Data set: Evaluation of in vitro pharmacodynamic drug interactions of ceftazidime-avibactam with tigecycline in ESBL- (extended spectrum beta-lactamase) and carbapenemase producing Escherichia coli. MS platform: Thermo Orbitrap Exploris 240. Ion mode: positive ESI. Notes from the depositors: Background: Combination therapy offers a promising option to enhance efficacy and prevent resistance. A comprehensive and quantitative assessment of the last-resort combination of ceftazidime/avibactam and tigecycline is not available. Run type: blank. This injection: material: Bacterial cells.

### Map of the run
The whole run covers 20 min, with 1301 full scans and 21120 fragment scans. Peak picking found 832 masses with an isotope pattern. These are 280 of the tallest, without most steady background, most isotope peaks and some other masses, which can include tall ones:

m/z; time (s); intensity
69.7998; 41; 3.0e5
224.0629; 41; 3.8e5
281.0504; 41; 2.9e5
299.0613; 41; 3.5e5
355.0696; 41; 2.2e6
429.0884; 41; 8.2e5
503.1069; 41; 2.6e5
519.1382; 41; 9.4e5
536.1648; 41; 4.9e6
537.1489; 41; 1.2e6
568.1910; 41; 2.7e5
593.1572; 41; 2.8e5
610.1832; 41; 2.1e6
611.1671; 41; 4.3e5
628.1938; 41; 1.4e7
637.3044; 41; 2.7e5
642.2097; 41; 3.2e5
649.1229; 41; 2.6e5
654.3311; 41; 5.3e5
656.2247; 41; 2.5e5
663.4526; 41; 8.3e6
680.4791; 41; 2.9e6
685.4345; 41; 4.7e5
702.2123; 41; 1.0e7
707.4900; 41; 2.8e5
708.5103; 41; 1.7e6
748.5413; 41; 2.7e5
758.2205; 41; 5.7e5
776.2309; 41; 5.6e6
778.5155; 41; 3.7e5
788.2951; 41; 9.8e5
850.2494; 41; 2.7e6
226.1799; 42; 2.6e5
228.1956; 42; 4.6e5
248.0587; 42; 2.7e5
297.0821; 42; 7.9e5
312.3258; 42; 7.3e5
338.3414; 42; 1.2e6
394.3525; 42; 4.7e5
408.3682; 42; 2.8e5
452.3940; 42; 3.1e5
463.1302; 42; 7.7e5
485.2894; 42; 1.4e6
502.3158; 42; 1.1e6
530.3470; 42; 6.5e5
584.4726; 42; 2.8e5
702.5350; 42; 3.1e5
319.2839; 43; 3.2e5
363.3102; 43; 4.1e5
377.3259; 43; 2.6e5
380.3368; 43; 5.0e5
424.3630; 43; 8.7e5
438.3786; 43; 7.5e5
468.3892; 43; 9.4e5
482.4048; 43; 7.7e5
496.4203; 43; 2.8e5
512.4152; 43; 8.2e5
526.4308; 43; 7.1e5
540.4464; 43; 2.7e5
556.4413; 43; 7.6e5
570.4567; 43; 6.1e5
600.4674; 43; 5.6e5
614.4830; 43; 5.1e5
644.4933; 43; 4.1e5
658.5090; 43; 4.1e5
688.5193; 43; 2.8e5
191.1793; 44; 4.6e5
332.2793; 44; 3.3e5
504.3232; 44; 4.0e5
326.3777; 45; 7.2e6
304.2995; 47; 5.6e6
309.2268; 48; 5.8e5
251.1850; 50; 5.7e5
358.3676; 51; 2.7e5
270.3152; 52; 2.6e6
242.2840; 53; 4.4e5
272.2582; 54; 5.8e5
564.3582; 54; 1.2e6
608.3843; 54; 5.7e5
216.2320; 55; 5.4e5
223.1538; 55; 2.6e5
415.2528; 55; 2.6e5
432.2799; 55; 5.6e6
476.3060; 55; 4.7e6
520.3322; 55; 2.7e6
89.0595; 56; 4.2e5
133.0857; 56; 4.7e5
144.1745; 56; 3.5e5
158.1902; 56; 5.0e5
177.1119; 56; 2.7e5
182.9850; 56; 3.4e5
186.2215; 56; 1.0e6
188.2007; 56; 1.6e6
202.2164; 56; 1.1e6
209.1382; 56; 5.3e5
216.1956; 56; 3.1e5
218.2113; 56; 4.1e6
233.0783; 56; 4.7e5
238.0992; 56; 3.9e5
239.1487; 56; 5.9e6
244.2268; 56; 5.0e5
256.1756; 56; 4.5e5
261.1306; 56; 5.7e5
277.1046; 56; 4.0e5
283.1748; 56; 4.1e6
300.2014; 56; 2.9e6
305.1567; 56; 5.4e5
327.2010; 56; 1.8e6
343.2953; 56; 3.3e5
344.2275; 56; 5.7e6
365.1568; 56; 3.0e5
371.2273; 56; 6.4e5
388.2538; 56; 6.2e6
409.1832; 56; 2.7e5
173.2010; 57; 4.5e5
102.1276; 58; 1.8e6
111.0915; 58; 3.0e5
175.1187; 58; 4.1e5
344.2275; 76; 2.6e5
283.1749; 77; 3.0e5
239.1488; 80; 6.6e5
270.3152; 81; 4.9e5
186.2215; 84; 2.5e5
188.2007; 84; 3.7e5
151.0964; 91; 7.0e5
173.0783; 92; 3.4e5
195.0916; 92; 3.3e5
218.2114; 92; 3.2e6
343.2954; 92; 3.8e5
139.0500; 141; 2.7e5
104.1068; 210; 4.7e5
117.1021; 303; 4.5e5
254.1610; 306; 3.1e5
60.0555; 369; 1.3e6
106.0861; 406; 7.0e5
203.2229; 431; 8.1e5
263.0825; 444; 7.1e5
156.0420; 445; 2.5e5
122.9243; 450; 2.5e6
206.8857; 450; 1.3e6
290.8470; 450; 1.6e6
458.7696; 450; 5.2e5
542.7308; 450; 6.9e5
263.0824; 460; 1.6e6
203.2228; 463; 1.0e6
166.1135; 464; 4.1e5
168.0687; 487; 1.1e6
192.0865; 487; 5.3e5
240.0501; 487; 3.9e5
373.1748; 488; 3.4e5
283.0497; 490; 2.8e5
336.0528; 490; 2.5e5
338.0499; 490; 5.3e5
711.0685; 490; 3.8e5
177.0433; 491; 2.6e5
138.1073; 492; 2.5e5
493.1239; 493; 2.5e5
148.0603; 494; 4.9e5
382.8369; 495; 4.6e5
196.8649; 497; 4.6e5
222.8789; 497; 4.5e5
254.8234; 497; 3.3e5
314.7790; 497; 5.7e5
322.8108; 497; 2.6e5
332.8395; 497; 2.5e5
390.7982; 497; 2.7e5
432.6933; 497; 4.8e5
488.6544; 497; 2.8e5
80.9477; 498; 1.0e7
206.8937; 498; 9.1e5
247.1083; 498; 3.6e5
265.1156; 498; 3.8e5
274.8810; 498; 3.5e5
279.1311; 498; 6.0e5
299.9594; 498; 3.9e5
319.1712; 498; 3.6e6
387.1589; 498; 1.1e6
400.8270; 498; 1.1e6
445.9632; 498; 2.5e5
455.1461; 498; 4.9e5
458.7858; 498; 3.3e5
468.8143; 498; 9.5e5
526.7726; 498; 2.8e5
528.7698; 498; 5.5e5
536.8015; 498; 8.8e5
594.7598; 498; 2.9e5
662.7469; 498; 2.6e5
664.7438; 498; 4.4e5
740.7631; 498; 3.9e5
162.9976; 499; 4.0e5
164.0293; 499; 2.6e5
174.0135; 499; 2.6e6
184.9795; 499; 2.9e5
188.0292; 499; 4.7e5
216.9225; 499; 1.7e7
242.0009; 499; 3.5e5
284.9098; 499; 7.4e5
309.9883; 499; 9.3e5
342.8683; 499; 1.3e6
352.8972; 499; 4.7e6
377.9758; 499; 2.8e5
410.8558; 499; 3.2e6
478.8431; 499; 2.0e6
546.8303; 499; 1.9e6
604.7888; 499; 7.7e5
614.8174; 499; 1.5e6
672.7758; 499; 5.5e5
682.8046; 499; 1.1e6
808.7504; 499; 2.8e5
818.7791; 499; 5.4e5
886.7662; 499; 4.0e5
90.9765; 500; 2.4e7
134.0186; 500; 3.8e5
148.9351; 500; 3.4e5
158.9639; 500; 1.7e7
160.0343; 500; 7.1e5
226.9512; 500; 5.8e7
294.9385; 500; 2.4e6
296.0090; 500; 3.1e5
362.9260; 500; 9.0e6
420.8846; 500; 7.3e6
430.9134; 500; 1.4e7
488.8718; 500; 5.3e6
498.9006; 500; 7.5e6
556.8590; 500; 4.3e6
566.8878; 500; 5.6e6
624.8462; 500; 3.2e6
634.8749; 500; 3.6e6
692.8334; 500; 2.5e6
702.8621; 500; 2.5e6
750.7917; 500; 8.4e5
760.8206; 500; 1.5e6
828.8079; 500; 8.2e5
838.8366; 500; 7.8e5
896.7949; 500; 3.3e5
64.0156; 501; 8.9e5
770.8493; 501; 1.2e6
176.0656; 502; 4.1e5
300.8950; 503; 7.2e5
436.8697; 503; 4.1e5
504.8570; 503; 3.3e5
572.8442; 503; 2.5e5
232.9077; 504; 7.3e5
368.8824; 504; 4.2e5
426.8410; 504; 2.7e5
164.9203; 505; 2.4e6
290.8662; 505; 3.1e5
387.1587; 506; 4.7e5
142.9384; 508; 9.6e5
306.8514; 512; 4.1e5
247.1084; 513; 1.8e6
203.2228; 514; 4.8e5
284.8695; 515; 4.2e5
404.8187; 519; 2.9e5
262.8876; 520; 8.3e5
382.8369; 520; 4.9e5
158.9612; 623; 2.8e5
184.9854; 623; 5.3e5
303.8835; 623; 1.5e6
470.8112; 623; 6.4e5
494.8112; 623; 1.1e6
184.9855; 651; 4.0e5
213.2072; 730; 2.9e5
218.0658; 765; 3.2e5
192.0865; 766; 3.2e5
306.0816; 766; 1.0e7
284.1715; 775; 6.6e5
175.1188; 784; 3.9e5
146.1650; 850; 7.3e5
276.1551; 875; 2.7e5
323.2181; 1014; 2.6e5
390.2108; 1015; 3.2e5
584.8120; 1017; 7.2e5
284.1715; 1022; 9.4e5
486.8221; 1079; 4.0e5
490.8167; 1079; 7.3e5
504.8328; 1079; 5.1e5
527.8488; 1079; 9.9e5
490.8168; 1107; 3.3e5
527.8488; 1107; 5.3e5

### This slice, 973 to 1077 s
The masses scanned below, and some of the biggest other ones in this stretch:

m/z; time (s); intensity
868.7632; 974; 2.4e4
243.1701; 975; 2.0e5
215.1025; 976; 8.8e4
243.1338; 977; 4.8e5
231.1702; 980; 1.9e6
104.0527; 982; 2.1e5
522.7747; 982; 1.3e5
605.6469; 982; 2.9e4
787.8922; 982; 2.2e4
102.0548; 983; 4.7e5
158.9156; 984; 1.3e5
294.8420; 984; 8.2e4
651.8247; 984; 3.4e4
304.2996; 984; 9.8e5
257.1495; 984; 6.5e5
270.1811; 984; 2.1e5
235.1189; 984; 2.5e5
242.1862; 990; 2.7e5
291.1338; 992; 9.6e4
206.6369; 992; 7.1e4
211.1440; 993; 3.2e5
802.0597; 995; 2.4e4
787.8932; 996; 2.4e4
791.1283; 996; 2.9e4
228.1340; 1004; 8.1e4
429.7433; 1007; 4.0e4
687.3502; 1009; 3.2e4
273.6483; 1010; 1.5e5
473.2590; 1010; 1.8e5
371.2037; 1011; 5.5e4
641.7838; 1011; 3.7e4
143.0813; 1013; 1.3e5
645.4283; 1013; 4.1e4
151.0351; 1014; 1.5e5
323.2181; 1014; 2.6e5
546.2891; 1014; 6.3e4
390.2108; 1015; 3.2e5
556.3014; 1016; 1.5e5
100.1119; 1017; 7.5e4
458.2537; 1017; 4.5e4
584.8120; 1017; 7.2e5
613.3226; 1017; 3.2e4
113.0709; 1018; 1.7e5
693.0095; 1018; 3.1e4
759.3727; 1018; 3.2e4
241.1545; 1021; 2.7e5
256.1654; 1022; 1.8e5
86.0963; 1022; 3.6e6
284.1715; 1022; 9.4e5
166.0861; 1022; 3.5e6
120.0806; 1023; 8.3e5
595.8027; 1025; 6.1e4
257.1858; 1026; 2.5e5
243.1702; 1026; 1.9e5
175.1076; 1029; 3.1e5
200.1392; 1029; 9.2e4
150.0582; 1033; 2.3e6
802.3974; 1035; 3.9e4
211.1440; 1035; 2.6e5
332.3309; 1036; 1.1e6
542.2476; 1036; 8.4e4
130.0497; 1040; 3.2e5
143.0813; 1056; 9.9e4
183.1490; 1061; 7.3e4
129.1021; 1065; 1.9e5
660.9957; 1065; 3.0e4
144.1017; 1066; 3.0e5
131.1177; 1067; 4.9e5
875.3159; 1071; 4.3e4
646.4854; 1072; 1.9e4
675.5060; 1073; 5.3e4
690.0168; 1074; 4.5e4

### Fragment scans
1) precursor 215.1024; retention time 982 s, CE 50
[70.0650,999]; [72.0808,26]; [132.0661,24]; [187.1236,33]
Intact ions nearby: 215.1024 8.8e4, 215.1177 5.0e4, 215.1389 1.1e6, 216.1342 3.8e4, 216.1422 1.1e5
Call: C9H15N2O4+; most likely C9H14N2O4 as [M+H]+. No structure assigned. Likely class: Carboxylic acids and derivatives. The spectrum may be mixed.
Fragment ions:
  70.0650 C4H8N+

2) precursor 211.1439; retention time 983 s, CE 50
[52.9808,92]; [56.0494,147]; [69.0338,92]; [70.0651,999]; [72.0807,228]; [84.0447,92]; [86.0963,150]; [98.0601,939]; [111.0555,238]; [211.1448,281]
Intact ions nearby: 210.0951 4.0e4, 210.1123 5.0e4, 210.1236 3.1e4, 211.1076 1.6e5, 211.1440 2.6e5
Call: The ion is C11H19N2O2+. Likely class: Carboxylic acids and derivatives.
Fragment ions:
  211.1448 C11H19N2O2+ (precursor)
  111.0555 C5H7N2O+
  98.0601 C5H8NO+
  86.0963 C5H12N+
  84.0447 C4H6NO+
  72.0807 C4H10N+
  70.0651 C4H8N+
  69.0338 C4H5O+
  56.0494 C3H6N+

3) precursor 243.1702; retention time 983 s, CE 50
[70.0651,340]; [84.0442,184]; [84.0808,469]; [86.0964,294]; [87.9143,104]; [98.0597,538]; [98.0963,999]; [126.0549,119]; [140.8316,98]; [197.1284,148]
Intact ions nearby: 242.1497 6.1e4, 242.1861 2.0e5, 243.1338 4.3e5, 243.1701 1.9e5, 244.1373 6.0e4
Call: The ion is C12H23N2O3+.
Fragment ions:
  197.1284 C10H17N2O2+
  126.0549 C6H8NO2+
  98.0963 C6H12N+
  98.0597 C5H8NO+
  86.0964 C5H12N+
  84.0808 C5H10N+
  84.0442 C4H6NO+
  70.0651 C4H8N+

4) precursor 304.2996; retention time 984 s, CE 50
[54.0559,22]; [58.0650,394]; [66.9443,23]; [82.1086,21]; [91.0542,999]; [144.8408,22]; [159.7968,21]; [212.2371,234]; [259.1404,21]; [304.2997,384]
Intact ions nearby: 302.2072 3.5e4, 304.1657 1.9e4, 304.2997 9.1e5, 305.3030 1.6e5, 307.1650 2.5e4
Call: The ion is C21H38N+. Likely class: Benzene and substituted derivatives.
Fragment ions:
  304.2997 C21H38N+ (precursor)
  212.2371 C14H30N+
  91.0542 C7H7+
  58.0650 C3H8N+

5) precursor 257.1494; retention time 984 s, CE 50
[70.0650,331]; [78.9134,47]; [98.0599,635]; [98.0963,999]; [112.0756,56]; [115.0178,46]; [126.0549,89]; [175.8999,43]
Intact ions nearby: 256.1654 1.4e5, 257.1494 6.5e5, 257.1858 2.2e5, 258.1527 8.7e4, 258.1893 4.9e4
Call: C12H21N2O4+; most likely C12H20N2O4 as [M+H]+. No structure assigned. Likely class: Carboxylic acids and derivatives.
Fragment ions:
  126.0549 C6H8NO2+
  112.0756 C6H10NO+
  98.0963 C6H12N+
  98.0599 C5H8NO+
  70.0650 C4H8N+
Candidates for C12H20N2O4 [M+H]+, with the chance of each:
  CCC(C)C(NC(=O)CN1CCCC1=O)C(=O)O 0.10
  CC(C)CC(NC(=O)C1CCCN1C=O)C(=O)O (in silico) 0.06
  CCC(C)C(NC(=O)C1CCCN1C=O)C(=O)O (in silico) 0.05
  CC(C)CC(NC(=O)CN1CCCC1=O)C(=O)O 0.03
  not listed 0.76

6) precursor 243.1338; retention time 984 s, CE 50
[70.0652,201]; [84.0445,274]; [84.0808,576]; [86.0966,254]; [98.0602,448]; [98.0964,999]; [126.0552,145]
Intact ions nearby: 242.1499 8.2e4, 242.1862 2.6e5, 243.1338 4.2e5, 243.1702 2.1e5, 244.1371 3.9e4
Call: The ion is C11H19N2O4+.
Fragment ions:
  126.0552 C6H8NO2+
  98.0964 C6H12N+
  98.0602 C5H8NO+
  86.0966 C5H12N+
  84.0808 C5H10N+
  84.0445 C4H6NO+
  70.0652 C4H8N+

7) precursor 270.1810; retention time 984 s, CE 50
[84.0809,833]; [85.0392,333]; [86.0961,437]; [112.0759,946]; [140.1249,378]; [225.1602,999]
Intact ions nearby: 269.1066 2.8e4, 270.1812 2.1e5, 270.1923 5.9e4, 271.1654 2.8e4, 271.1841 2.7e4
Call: The ion is C13H24N3O3+. Likely class: Carboxylic acids and derivatives.
Fragment ions:
  225.1602 C12H21N2O2+
  112.0759 C6H10NO+
  86.0961 C5H12N+
  85.0392 C3H5N2O+
  84.0809 C5H10N+

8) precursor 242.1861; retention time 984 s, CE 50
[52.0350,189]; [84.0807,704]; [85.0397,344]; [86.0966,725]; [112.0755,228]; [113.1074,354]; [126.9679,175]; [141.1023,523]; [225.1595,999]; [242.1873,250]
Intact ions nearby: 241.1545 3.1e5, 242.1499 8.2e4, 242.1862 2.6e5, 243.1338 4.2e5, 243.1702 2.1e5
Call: C12H24N3O2+; most likely C12H23N3O2 as [M+H]+. No structure assigned.
Fragment ions:
  242.1873 C12H24N3O2+ (precursor)
  225.1595 C12H21N2O2+
  141.1023 C7H13N2O+
  113.1074 C6H13N2+
  112.0755 C6H10NO+
  86.0966 C5H12N+
  85.0397 C3H5N2O+
  84.0807 C5H10N+
Candidates for C12H23N3O2 [M+H]+, with the chance of each:
  3-(4-aminobutyl)-6-(2-methylpropyl)piperazine-2,5-dione, CC(C)CC1NC(=O)C(CCCCN)NC1=O 0.34
  3-(4-aminobutyl)-6-[(2S)-butan-2-yl]piperazine-2,5-dione, CCC(C)C1NC(=O)C(CCCCN)NC1=O (in silico) 0.12
  not listed 0.54

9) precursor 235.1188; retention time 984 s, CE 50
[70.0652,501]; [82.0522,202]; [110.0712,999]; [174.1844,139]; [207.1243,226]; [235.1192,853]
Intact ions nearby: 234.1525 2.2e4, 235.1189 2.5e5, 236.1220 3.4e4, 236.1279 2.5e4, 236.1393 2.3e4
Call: The ion is C11H15N4O2+. Likely class: Carboxylic acids and derivatives.
Fragment ions:
  235.1192 C11H15N4O2+ (precursor)
  207.1243 C10H15N4O+
  110.0712 C5H8N3+
  70.0652 C4H8N+

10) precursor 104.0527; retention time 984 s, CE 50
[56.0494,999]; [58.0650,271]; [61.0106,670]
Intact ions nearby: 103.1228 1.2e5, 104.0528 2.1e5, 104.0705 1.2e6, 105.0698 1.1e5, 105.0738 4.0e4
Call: C4H10NS+; most likely C4H9NS as [M+H]+. No structure assigned.
Fragment ions:
  61.0106 C2H5S+
  58.0650 C3H8N+
  56.0494 C3H6N+
Candidates for C4H9NS [M+H]+, with the chance of each:
  CSCCC=N (in silico) 0.17
  1-(methylsulfanylmethyl)aziridine, CSCN1CC1 0.10
  N-(methylsulfanylmethyl)ethenamine, C=CNCSC 0.05
  not listed 0.68

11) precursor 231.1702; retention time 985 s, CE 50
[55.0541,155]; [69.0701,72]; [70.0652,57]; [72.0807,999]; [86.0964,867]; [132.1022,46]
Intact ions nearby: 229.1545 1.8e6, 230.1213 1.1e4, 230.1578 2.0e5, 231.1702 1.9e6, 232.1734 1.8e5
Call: [M+H]+ of ValylIsoleucine (C11H22N2O3); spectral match. CCC(C)C(NC(=O)C(N)C(C)C)C(=O)O Isomers are not excluded. Compound class: Organic acids and derivatives / Carboxylic acids and derivatives.
Fragment ions:
  132.1022 C6H14NO2+
  86.0964 C5H12N+
  72.0807 C4H10N+
  70.0652 C4H8N+
  55.0541 C4H7+

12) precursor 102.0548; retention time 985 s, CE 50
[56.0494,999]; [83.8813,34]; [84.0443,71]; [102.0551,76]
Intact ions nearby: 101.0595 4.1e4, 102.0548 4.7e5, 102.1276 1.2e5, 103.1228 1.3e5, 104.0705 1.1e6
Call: The ion is C4H8NO2+. May be an in-source fragment.
Fragment ions:
  102.0551 C4H8NO2+ (precursor)
  84.0443 C4H6NO+
  56.0494 C3H6N+

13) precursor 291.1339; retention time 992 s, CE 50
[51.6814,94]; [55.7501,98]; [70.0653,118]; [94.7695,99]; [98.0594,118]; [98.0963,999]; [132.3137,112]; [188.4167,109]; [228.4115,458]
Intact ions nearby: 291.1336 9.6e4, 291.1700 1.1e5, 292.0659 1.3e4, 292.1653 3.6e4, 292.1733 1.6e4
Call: C15H19N2O4+; most likely C15H18N2O4 as [M+H]+. No structure assigned. The spectrum may be mixed.
Fragment ions:
  98.0963 C6H12N+
  98.0594 C5H8NO+
  70.0653 C4H8N+

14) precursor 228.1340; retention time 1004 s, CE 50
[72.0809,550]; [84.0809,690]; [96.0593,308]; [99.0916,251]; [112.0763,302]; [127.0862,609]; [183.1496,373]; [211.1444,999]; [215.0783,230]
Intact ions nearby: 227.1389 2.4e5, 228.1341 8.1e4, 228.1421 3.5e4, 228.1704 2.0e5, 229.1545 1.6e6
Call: The ion is C10H18N3O3+. This ion alone may not settle the call. The spectrum may be mixed.
Fragment ions:
  127.0862 C6H11N2O+
  112.0763 C6H10NO+
  99.0916 C5H11N2+
  84.0809 C5H10N+
  72.0809 C4H10N+

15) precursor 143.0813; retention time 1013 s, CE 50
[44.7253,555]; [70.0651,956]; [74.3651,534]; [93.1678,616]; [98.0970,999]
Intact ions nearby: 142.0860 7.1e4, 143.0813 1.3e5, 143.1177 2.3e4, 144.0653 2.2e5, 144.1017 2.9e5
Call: The ion is C6H11N2O2+. Much of the strong signal is not assigned to this ion.

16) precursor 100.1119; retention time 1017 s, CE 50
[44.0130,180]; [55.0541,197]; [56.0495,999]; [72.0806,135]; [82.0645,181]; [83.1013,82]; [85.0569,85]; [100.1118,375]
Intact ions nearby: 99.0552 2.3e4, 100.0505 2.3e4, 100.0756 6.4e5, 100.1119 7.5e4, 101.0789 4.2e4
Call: C6H14N+; most likely C6H13N as [M+H]+. No structure assigned.
Fragment ions:
  100.1118 C6H14N+ (precursor)
  72.0806 C4H10N+
  56.0495 C3H6N+
  55.0541 C4H7+
Candidates for C6H13N [M+H]+, with the chance of each:
  Cyclohexylamine, NC1CCCCC1 0.20
  4-Methylpiperidine, CC1CCNCC1 0.08
  Hexamethyleneimine, C1CCCNCC1 0.03
  not listed 0.69

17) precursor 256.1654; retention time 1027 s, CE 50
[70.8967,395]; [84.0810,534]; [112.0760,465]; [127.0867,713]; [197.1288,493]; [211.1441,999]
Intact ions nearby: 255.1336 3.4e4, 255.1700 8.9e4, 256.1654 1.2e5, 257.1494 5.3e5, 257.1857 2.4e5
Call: Tentative composition C12H22N3O3+.
Fragment ions:
  211.1441 C11H19N2O2+
  197.1288 C10H17N2O2+
  127.0867 C6H11N2O+
  112.0760 C6H10NO+
  84.0810 C5H10N+

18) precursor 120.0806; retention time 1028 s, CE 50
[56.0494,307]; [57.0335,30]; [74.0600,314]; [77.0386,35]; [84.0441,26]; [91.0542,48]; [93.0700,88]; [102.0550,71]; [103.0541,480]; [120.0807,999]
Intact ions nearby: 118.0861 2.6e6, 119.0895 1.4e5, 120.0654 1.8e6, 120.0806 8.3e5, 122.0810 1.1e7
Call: The ion is C8H10N+. May be an in-source fragment.
Fragment ions:
  120.0807 C8H10N+ (precursor)
  103.0541 C8H7+
  93.0700 C7H9+
  91.0542 C7H7+
  77.0386 C6H5+
  56.0494 C3H6N+

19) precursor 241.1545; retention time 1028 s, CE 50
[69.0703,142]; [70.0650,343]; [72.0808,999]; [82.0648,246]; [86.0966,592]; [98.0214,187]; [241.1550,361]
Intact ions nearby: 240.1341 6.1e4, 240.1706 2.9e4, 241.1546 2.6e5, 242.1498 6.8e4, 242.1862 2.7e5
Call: The ion is C12H21N2O3+. Likely class: Carboxylic acids and derivatives.
Fragment ions:
  241.1550 C12H21N2O3+ (precursor)
  86.0966 C5H12N+
  82.0648 C5H8N+
  72.0808 C4H10N+
  70.0650 C4H8N+
  69.0703 C5H9+

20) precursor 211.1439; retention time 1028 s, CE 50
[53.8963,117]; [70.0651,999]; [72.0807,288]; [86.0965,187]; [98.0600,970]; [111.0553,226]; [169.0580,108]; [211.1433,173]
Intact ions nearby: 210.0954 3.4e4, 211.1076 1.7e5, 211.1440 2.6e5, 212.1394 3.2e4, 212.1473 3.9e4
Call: The ion is C11H19N2O2+. Likely class: Carboxylic acids and derivatives.
Fragment ions:
  211.1433 C11H19N2O2+ (precursor)
  111.0553 C5H7N2O+
  98.0600 C5H8NO+
  86.0965 C5H12N+
  72.0807 C4H10N+
  70.0651 C4H8N+

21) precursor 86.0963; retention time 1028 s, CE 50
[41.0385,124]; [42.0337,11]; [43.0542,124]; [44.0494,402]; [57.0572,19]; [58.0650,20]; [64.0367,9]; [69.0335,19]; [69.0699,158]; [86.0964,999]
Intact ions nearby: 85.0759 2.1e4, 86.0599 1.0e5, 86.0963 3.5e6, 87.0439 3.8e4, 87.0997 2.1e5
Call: The ion is C5H12N+. May be an in-source fragment.
Fragment ions:
  86.0964 C5H12N+ (precursor)
  69.0699 C5H9+
  58.0650 C3H8N+
  44.0494 C2H6N+
  43.0542 C3H7+
  41.0385 C3H5+

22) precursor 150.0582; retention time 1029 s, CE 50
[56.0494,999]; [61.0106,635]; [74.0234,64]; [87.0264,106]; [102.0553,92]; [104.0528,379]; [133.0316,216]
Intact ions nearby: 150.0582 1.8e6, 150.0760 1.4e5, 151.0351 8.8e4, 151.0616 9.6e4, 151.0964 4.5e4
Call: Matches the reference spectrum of Methionine. Formula C5H11NO2S, ion [M+H]+, structure CSCCC(N)C(=O)O. Class: Carboxylic acids and derivatives.
Fragment ions:
  133.0316 C5H9O2S+
  104.0528 C4H10NS+
  102.0553 C4H8NO2+
  87.0264 C4H7S+
  74.0234 C2H4NO2+
  61.0106 C2H5S+
  56.0494 C3H6N+

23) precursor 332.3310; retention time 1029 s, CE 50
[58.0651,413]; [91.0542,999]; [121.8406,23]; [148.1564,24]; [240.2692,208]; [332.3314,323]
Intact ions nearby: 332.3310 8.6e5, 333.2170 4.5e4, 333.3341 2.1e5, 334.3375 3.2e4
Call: The ion is C23H42N+. Likely class: Benzene and substituted derivatives.
Fragment ions:
  332.3314 C23H42N+ (precursor)
  240.2692 C16H34N+
  91.0542 C7H7+
  58.0651 C3H8N+

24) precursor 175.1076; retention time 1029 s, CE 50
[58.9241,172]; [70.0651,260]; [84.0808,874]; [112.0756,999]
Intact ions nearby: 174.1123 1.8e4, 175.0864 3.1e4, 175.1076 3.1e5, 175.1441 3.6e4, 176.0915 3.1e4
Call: The ion is C7H15N2O3+. Likely class: Carboxylic acids and derivatives.
Fragment ions:
  112.0756 C6H10NO+
  84.0808 C5H10N+
  70.0651 C4H8N+
Candidates for C7H14N2O3 [M+H]+, with the chance of each:
  N-epsilon-Formyl-L-lysine, NC(CCCCNC=O)C(=O)O 0.20
  not listed 0.80

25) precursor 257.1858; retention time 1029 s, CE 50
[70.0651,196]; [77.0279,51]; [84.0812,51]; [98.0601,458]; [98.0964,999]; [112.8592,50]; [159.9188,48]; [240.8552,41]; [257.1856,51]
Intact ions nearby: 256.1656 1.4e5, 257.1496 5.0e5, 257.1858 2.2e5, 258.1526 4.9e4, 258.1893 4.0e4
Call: The ion is C13H25N2O3+.
Fragment ions:
  257.1856 C13H25N2O3+ (precursor)
  98.0964 C6H12N+
  98.0601 C5H8NO+
  84.0812 C5H10N+
  70.0651 C4H8N+

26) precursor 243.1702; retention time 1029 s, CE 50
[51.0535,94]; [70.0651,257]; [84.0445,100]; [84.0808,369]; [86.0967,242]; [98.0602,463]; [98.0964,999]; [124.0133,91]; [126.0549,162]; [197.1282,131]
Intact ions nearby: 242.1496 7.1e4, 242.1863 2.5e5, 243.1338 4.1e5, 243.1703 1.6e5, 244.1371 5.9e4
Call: The ion is C12H23N2O3+.
Fragment ions:
  197.1282 C10H17N2O2+
  126.0549 C6H8NO2+
  98.0964 C6H12N+
  98.0602 C5H8NO+
  86.0967 C5H12N+
  84.0808 C5H10N+
  84.0445 C4H6NO+
  70.0651 C4H8N+

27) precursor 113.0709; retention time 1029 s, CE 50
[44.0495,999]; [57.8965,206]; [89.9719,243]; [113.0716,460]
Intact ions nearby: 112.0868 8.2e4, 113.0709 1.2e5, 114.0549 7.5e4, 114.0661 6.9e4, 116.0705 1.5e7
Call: The ion is C5H9N2O+.
Fragment ions:
  113.0716 C5H9N2O+ (precursor)
  44.0495 C2H6N+

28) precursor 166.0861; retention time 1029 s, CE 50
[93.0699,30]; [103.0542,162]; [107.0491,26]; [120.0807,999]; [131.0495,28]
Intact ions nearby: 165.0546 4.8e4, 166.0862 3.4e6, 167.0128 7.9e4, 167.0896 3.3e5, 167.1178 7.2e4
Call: [M+H]+, C9H11NO2, NC(Cc1ccccc1)C(=O)O, Phenylalanine [level 2]. Compound class: Carboxylic acids and derivatives.
Fragment ions:
  131.0495 C9H7O+
  120.0807 C8H10N+
  107.0491 C7H7O+
  103.0542 C8H7+
  93.0699 C7H9+

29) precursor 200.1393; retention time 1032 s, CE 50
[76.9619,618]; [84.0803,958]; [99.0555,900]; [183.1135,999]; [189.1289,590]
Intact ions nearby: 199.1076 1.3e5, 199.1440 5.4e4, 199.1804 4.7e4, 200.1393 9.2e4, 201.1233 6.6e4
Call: The ion is C9H18N3O2+.
Fragment ions:
  183.1135 C9H15N2O2+
  99.0555 C4H7N2O+
  84.0803 C5H10N+

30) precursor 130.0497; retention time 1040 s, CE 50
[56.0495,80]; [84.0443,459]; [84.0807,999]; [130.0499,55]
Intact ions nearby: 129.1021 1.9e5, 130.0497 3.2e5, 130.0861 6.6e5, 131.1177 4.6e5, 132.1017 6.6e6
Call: The ion is C5H8NO3+. Much of the strong signal is not assigned to this ion. The spectrum may be mixed.

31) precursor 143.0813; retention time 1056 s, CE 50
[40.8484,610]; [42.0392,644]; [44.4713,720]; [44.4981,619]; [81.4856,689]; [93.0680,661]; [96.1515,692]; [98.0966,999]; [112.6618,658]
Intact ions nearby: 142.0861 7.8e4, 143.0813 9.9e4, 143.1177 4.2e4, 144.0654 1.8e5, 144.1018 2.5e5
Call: Tentative composition C6H11N2O2+. Much of the strong signal is not assigned to this ion.

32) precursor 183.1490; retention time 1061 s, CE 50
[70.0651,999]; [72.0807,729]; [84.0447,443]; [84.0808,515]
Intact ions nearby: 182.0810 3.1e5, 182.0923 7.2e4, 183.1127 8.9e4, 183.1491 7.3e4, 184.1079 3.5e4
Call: The ion is C10H19N2O+.
Fragment ions:
  84.0808 C5H10N+
  84.0447 C4H6NO+
  72.0807 C4H10N+
  70.0651 C4H8N+

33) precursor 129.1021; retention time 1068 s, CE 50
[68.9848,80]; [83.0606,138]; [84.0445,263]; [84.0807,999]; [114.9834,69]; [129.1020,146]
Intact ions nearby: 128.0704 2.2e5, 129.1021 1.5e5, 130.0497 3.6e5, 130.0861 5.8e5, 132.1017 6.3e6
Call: The ion is C6H13N2O+.
Fragment ions:
  129.1020 C6H13N2O+ (precursor)
  84.0807 C5H10N+
  84.0445 C4H6NO+
  83.0606 C4H7N2+
Candidates for C6H12N2O [M+H]+, with the chance of each:
  NC1CCCCNC1=O 0.16
  not listed 0.84

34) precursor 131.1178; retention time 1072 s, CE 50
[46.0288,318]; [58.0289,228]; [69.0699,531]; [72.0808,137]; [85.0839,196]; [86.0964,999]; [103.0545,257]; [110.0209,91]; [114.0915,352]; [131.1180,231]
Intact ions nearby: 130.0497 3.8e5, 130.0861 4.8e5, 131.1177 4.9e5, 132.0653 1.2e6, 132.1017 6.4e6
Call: C6H15N2O+; most likely C6H14N2O as [M+H]+. No structure assigned. Likely class: Carboxylic acids and derivatives.
Fragment ions:
  131.1180 C6H15N2O+ (precursor)
  114.0915 C6H12NO+
  86.0964 C5H12N+
  72.0808 C4H10N+
  69.0699 C5H9+
  58.0289 C2H4NO+
  46.0288 CH4NO+
Candidates for C6H14N2O [M+H]+, with the chance of each:
  N-(5-aminopentyl)formamide, NCCCCCNC=O 0.45
  not listed 0.55

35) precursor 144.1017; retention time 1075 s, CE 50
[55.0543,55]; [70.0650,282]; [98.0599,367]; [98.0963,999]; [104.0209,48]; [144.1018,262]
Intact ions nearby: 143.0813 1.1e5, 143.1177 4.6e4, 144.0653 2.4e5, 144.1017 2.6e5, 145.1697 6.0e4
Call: The ion is C7H14NO2+. Likely class: Carboxylic acids and derivatives.
Fragment ions:
  144.1018 C7H14NO2+ (precursor)
  98.0963 C6H12N+
  98.0599 C5H8NO+
  70.0650 C4H8N+
  55.0543 C4H7+

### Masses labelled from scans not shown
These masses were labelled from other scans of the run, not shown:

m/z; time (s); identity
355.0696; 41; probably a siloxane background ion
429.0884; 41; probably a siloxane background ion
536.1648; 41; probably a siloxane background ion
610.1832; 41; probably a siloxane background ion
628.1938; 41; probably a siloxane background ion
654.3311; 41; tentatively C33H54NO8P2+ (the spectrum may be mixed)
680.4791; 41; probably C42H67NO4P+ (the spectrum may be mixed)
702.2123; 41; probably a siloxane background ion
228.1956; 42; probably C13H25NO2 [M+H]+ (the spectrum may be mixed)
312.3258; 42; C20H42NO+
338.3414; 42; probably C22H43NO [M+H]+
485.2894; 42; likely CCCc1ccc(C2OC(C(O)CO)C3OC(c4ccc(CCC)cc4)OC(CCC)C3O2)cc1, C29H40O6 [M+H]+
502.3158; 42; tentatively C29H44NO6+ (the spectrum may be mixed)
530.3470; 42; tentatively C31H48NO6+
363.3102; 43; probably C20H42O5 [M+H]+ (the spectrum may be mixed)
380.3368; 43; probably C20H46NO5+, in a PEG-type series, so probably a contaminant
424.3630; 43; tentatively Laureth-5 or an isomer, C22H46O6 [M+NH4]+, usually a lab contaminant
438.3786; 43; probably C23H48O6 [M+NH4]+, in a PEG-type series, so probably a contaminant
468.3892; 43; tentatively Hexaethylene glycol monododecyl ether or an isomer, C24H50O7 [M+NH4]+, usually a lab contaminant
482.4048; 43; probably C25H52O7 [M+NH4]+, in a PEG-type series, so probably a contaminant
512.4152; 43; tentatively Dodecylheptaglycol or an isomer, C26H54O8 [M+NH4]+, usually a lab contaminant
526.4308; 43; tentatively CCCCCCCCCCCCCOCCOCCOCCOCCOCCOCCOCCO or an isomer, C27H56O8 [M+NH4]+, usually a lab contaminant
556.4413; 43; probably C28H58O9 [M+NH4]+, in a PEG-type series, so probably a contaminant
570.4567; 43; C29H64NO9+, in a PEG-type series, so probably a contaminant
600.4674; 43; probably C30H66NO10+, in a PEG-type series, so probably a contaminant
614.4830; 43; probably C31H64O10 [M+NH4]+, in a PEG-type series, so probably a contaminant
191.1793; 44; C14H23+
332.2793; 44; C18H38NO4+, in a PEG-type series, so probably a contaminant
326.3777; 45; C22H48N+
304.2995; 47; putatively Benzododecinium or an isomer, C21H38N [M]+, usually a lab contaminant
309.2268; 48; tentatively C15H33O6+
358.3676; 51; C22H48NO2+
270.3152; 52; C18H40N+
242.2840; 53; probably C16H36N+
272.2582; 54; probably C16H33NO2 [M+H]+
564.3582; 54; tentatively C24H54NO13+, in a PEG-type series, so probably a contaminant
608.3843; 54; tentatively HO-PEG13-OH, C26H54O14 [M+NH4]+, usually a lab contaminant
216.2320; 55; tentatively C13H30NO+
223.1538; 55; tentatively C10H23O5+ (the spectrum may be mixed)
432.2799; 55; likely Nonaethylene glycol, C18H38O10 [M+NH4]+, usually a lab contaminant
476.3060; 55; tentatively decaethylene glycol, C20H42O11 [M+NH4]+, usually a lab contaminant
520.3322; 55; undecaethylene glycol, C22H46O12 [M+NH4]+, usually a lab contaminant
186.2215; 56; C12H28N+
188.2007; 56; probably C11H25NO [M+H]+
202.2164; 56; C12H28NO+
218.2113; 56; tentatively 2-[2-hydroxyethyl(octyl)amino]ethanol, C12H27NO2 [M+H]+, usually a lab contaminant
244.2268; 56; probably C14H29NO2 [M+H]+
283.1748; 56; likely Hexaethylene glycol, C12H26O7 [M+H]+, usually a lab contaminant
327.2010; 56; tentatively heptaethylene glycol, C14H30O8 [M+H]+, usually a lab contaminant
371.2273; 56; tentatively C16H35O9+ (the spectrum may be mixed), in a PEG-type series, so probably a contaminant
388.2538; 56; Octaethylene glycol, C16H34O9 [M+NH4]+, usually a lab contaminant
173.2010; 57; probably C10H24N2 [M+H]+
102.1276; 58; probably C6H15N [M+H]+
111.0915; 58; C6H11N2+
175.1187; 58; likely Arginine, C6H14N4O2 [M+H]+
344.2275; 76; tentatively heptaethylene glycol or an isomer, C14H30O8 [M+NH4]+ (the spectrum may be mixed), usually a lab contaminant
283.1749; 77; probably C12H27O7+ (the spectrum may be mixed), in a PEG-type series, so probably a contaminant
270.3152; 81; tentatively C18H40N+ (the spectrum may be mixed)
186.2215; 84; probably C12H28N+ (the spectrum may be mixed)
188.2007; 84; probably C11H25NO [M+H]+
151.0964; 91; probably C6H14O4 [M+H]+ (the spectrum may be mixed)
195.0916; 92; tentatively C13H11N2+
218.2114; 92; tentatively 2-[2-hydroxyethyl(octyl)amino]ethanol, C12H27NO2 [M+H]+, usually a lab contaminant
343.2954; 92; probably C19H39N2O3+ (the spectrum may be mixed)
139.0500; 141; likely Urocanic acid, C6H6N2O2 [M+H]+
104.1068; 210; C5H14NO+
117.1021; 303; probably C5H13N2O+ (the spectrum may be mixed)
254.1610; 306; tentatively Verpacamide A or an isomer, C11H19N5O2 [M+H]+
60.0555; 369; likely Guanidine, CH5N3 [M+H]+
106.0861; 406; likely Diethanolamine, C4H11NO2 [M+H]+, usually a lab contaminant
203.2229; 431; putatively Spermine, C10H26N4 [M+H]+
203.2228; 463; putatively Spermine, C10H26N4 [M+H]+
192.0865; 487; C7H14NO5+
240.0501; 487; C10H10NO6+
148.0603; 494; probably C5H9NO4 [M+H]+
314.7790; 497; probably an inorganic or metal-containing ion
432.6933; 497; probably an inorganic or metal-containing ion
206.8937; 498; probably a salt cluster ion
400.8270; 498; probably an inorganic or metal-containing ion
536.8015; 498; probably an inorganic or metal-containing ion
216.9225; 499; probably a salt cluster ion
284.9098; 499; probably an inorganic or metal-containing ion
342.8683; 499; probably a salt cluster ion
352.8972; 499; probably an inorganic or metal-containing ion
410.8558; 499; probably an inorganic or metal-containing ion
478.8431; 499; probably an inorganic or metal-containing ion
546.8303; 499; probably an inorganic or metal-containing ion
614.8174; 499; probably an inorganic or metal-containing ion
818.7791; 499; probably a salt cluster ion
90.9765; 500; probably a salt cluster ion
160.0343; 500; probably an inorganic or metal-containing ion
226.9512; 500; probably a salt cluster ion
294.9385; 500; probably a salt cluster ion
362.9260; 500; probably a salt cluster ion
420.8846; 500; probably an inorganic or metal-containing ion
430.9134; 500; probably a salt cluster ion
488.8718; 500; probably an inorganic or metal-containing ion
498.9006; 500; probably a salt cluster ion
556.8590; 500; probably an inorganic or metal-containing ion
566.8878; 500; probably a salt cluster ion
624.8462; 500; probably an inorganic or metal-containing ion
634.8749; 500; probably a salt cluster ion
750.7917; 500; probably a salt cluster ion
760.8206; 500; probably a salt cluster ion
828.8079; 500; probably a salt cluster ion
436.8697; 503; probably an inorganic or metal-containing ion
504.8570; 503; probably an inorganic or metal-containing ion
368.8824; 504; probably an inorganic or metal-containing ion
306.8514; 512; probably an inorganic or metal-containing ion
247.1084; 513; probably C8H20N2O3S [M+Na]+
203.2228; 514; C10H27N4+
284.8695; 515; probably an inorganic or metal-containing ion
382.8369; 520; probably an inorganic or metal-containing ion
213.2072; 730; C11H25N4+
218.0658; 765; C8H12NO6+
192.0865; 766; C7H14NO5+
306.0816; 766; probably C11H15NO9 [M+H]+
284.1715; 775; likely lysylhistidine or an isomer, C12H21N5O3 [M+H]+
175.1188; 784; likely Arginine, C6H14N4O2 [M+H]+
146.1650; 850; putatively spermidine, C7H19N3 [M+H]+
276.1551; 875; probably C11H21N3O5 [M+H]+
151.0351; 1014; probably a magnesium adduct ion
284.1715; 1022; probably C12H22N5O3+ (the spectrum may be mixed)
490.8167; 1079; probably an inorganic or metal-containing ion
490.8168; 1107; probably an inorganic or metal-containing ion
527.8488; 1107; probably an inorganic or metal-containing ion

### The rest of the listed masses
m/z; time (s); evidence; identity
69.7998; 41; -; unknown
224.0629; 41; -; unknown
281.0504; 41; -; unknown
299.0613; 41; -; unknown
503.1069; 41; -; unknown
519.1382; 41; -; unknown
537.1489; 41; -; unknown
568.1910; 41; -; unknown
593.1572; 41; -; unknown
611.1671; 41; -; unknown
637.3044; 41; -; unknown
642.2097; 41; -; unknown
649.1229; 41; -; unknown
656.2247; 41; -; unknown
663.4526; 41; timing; probably [M+H]+ of the molecule that gives 680.4791 (C42H63O4P)
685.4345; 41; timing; probably [M+Na]+ of the molecule that gives 680.4791 (C42H63O4P)
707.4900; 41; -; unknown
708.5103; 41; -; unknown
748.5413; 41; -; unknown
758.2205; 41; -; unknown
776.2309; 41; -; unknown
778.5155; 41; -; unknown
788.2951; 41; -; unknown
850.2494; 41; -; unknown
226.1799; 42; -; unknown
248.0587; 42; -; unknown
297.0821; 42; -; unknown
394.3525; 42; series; probably an ethoxylated polymer, in a series 44.026 Da apart in neutral mass
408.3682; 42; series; probably an ethoxylated polymer, in a series 44.026 Da apart in neutral mass
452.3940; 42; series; probably an ethoxylated polymer, in a series 44.026 Da apart in neutral mass
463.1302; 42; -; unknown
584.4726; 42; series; probably an ethoxylated polymer, in a series 44.026 Da apart in neutral mass
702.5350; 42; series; probably an ethoxylated polymer, in a series 44.026 Da apart in neutral mass
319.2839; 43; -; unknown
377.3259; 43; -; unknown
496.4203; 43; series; probably an ethoxylated polymer, in a series 44.026 Da apart in neutral mass
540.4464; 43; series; probably an ethoxylated polymer, in a series 44.026 Da apart in neutral mass
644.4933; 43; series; probably an ethoxylated polymer, in a series 44.026 Da apart in neutral mass
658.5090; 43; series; probably an ethoxylated polymer, in a series 44.026 Da apart in neutral mass
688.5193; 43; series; probably an ethoxylated polymer, in a series 44.026 Da apart in neutral mass
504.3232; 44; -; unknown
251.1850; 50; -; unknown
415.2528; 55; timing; probably [M+H]+ of the molecule that gives 432.2799 (likely Nonaethylene glycol), usually a lab contaminant
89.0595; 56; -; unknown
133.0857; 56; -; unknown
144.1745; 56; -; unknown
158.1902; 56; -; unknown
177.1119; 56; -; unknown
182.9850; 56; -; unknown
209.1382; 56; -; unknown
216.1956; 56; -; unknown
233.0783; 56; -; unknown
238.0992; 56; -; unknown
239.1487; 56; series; probably an ethoxylated polymer, in a series 44.026 Da apart in neutral mass
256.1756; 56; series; probably an ethoxylated polymer, in a series 44.026 Da apart in neutral mass
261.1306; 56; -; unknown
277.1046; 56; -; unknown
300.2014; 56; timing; probably [M+NH4]+ of the molecule that gives 283.1748 (likely Hexaethylene glycol), usually a lab contaminant
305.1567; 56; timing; probably [M+Na]+ of the molecule that gives 283.1748 (likely Hexaethylene glycol), usually a lab contaminant
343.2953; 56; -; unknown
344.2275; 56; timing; probably [M+NH4]+ of the molecule that gives 327.2010 (tentatively heptaethylene glycol), usually a lab contaminant
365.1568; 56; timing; probably [M+K]+ of the molecule that gives 327.2010 (tentatively heptaethylene glycol), usually a lab contaminant
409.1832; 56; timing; probably [M+K]+ of the molecule that gives 388.2538 (Octaethylene glycol), usually a lab contaminant
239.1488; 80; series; probably an ethoxylated polymer, in a series 44.026 Da apart in neutral mass
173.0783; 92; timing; probably [M+Na]+ of the molecule that gives 151.0964 (C6H14O4)
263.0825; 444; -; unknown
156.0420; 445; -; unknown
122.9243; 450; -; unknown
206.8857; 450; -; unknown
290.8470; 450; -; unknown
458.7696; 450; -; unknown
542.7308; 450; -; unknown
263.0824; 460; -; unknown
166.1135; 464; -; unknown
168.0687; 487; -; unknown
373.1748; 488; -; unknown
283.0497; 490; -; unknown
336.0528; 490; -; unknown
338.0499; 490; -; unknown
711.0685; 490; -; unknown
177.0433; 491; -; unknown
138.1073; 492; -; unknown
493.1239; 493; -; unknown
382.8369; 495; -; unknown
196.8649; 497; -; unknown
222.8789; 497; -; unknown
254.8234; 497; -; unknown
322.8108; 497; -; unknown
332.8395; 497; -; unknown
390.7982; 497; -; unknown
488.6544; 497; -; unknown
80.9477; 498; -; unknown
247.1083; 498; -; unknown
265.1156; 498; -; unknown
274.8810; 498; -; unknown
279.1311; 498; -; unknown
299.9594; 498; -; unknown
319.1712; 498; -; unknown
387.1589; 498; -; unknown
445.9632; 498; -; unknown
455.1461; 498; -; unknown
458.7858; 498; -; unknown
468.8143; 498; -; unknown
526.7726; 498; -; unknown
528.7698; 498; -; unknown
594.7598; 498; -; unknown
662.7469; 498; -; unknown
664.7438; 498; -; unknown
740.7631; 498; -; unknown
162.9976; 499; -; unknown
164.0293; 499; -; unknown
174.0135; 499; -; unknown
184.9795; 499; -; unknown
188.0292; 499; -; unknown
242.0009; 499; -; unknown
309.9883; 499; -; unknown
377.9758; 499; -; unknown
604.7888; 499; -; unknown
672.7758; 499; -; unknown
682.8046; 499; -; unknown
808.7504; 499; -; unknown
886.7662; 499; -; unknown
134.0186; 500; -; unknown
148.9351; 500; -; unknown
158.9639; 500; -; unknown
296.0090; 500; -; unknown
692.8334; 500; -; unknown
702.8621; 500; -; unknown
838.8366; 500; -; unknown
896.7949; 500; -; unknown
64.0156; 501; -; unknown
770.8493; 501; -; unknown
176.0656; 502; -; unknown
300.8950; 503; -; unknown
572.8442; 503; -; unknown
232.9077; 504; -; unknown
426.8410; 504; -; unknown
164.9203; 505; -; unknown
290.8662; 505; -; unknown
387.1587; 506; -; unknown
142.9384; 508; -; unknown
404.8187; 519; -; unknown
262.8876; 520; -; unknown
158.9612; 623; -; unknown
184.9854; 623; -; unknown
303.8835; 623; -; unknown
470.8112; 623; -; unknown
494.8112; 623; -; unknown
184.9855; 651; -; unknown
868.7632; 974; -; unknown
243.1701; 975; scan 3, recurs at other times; C12H23N2O3+ (perhaps background, or a peak's tail)
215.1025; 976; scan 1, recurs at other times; probably C9H14N2O4 [M+H]+ (the spectrum may be mixed) (perhaps background, or a peak's tail)
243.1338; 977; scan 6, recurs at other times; C11H19N2O4+ (perhaps background, or a peak's tail)
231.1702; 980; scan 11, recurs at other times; putatively ValylIsoleucine or an isomer, C11H22N2O3 [M+H]+ (perhaps background, or a peak's tail)
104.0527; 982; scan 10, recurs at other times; probably C4H9NS [M+H]+ (perhaps background, or a peak's tail)
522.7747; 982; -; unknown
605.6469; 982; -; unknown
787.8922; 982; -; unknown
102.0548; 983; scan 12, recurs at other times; C4H8NO2+ (perhaps background, or a peak's tail)
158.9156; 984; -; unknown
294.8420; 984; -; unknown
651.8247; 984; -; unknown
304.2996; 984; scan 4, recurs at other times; C21H38N+ (perhaps background, or a peak's tail)
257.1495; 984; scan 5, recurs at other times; probably C12H20N2O4 [M+H]+ (perhaps background, or a peak's tail)
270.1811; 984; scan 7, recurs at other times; C13H24N3O3+ (perhaps background, or a peak's tail)
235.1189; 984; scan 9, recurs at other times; C11H15N4O2+ (perhaps background, or a peak's tail)
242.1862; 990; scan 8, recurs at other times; probably C12H23N3O2 [M+H]+ (perhaps background, or a peak's tail)
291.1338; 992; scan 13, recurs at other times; probably C15H18N2O4 [M+H]+ (the spectrum may be mixed) (perhaps background, or a peak's tail)
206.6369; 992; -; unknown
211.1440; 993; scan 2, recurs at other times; C11H19N2O2+ (perhaps background, or a peak's tail)
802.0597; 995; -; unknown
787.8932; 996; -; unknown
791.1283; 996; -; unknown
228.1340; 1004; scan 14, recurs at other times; probably C10H18N3O3+ (the spectrum may be mixed) (perhaps background, or a peak's tail)
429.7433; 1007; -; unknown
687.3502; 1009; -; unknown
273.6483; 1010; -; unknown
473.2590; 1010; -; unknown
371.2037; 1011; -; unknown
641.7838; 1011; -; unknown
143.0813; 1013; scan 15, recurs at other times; probably C6H11N2O2+ (the spectrum may be mixed) (perhaps background, or a peak's tail)
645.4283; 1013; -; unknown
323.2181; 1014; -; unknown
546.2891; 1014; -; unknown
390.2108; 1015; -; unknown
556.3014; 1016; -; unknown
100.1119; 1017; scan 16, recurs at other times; probably C6H13N [M+H]+ (perhaps background, or a peak's tail)
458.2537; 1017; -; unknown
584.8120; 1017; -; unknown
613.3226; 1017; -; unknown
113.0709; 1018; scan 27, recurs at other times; C5H9N2O+ (perhaps background, or a peak's tail)
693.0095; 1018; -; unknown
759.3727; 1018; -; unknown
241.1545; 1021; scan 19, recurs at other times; C12H21N2O3+ (perhaps background, or a peak's tail)
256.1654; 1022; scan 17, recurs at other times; tentatively C12H22N3O3+ (perhaps background, or a peak's tail)
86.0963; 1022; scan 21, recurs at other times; C5H12N+ (perhaps background, or a peak's tail)
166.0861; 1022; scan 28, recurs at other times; putatively Phenylalanine, C9H11NO2 [M+H]+ (perhaps background, or a peak's tail)
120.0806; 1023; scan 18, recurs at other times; C8H10N+ (perhaps background, or a peak's tail)
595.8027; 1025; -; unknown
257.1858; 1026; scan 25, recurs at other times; C13H25N2O3+ (perhaps background, or a peak's tail)
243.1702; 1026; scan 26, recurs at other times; C12H23N2O3+ (perhaps background, or a peak's tail)
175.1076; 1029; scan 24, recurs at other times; C7H15N2O3+ (perhaps background, or a peak's tail)
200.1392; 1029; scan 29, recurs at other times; C9H18N3O2+ (perhaps background, or a peak's tail)
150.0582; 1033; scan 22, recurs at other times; putatively Methionine, C5H11NO2S [M+H]+ (perhaps background, or a peak's tail)
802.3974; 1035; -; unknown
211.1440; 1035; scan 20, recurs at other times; C11H19N2O2+ (perhaps background, or a peak's tail)
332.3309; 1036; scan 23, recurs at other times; C23H42N+ (perhaps background, or a peak's tail)
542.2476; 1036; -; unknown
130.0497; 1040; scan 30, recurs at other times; probably C5H8NO3+ (the spectrum may be mixed) (perhaps background, or a peak's tail)
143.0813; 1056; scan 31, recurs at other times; tentatively C6H11N2O2+ (the spectrum may be mixed) (perhaps background, or a peak's tail)
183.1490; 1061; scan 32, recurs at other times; C10H19N2O+ (perhaps background, or a peak's tail)
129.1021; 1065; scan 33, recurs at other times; C6H13N2O+ (perhaps background, or a peak's tail)
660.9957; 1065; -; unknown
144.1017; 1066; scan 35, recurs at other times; C7H14NO2+ (perhaps background, or a peak's tail)
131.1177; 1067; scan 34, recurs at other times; probably C6H14N2O [M+H]+ (perhaps background, or a peak's tail)
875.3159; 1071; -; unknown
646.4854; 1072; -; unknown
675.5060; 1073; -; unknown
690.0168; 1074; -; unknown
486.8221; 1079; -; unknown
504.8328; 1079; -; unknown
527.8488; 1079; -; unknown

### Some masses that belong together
- At 41 s, 3 masses probably come from one molecule, C42H63O4P: 680.4791 [M+NH4]+, 663.4526 [M+H]+ and 685.4345 [M+Na]+.
- At 55 s, 2 masses probably come from one molecule, likely Nonaethylene glycol (C18H38O10), usually a lab contaminant: 432.2799 [M+NH4]+ and 415.2528 [M+H]+.
- At 56 s, 2 masses probably come from one molecule, Octaethylene glycol (C16H34O9), usually a lab contaminant: 388.2538 [M+NH4]+ and 409.1832 [M+K]+.
- At 56 s, 3 masses probably come from one molecule, likely Hexaethylene glycol (C12H26O7), usually a lab contaminant: 283.1748 [M+H]+, 305.1567 [M+Na]+ and 300.2014 [M+NH4]+.
- At 56 s, 3 masses probably come from one molecule, tentatively heptaethylene glycol (C14H30O8), usually a lab contaminant: 327.2010 [M+H]+, 344.2275 [M+NH4]+ and 365.1568 [M+K]+.
- At 91 s, 2 masses probably come from one molecule, C6H14O4: 151.0964 [M+H]+ and 173.0783 [M+Na]+.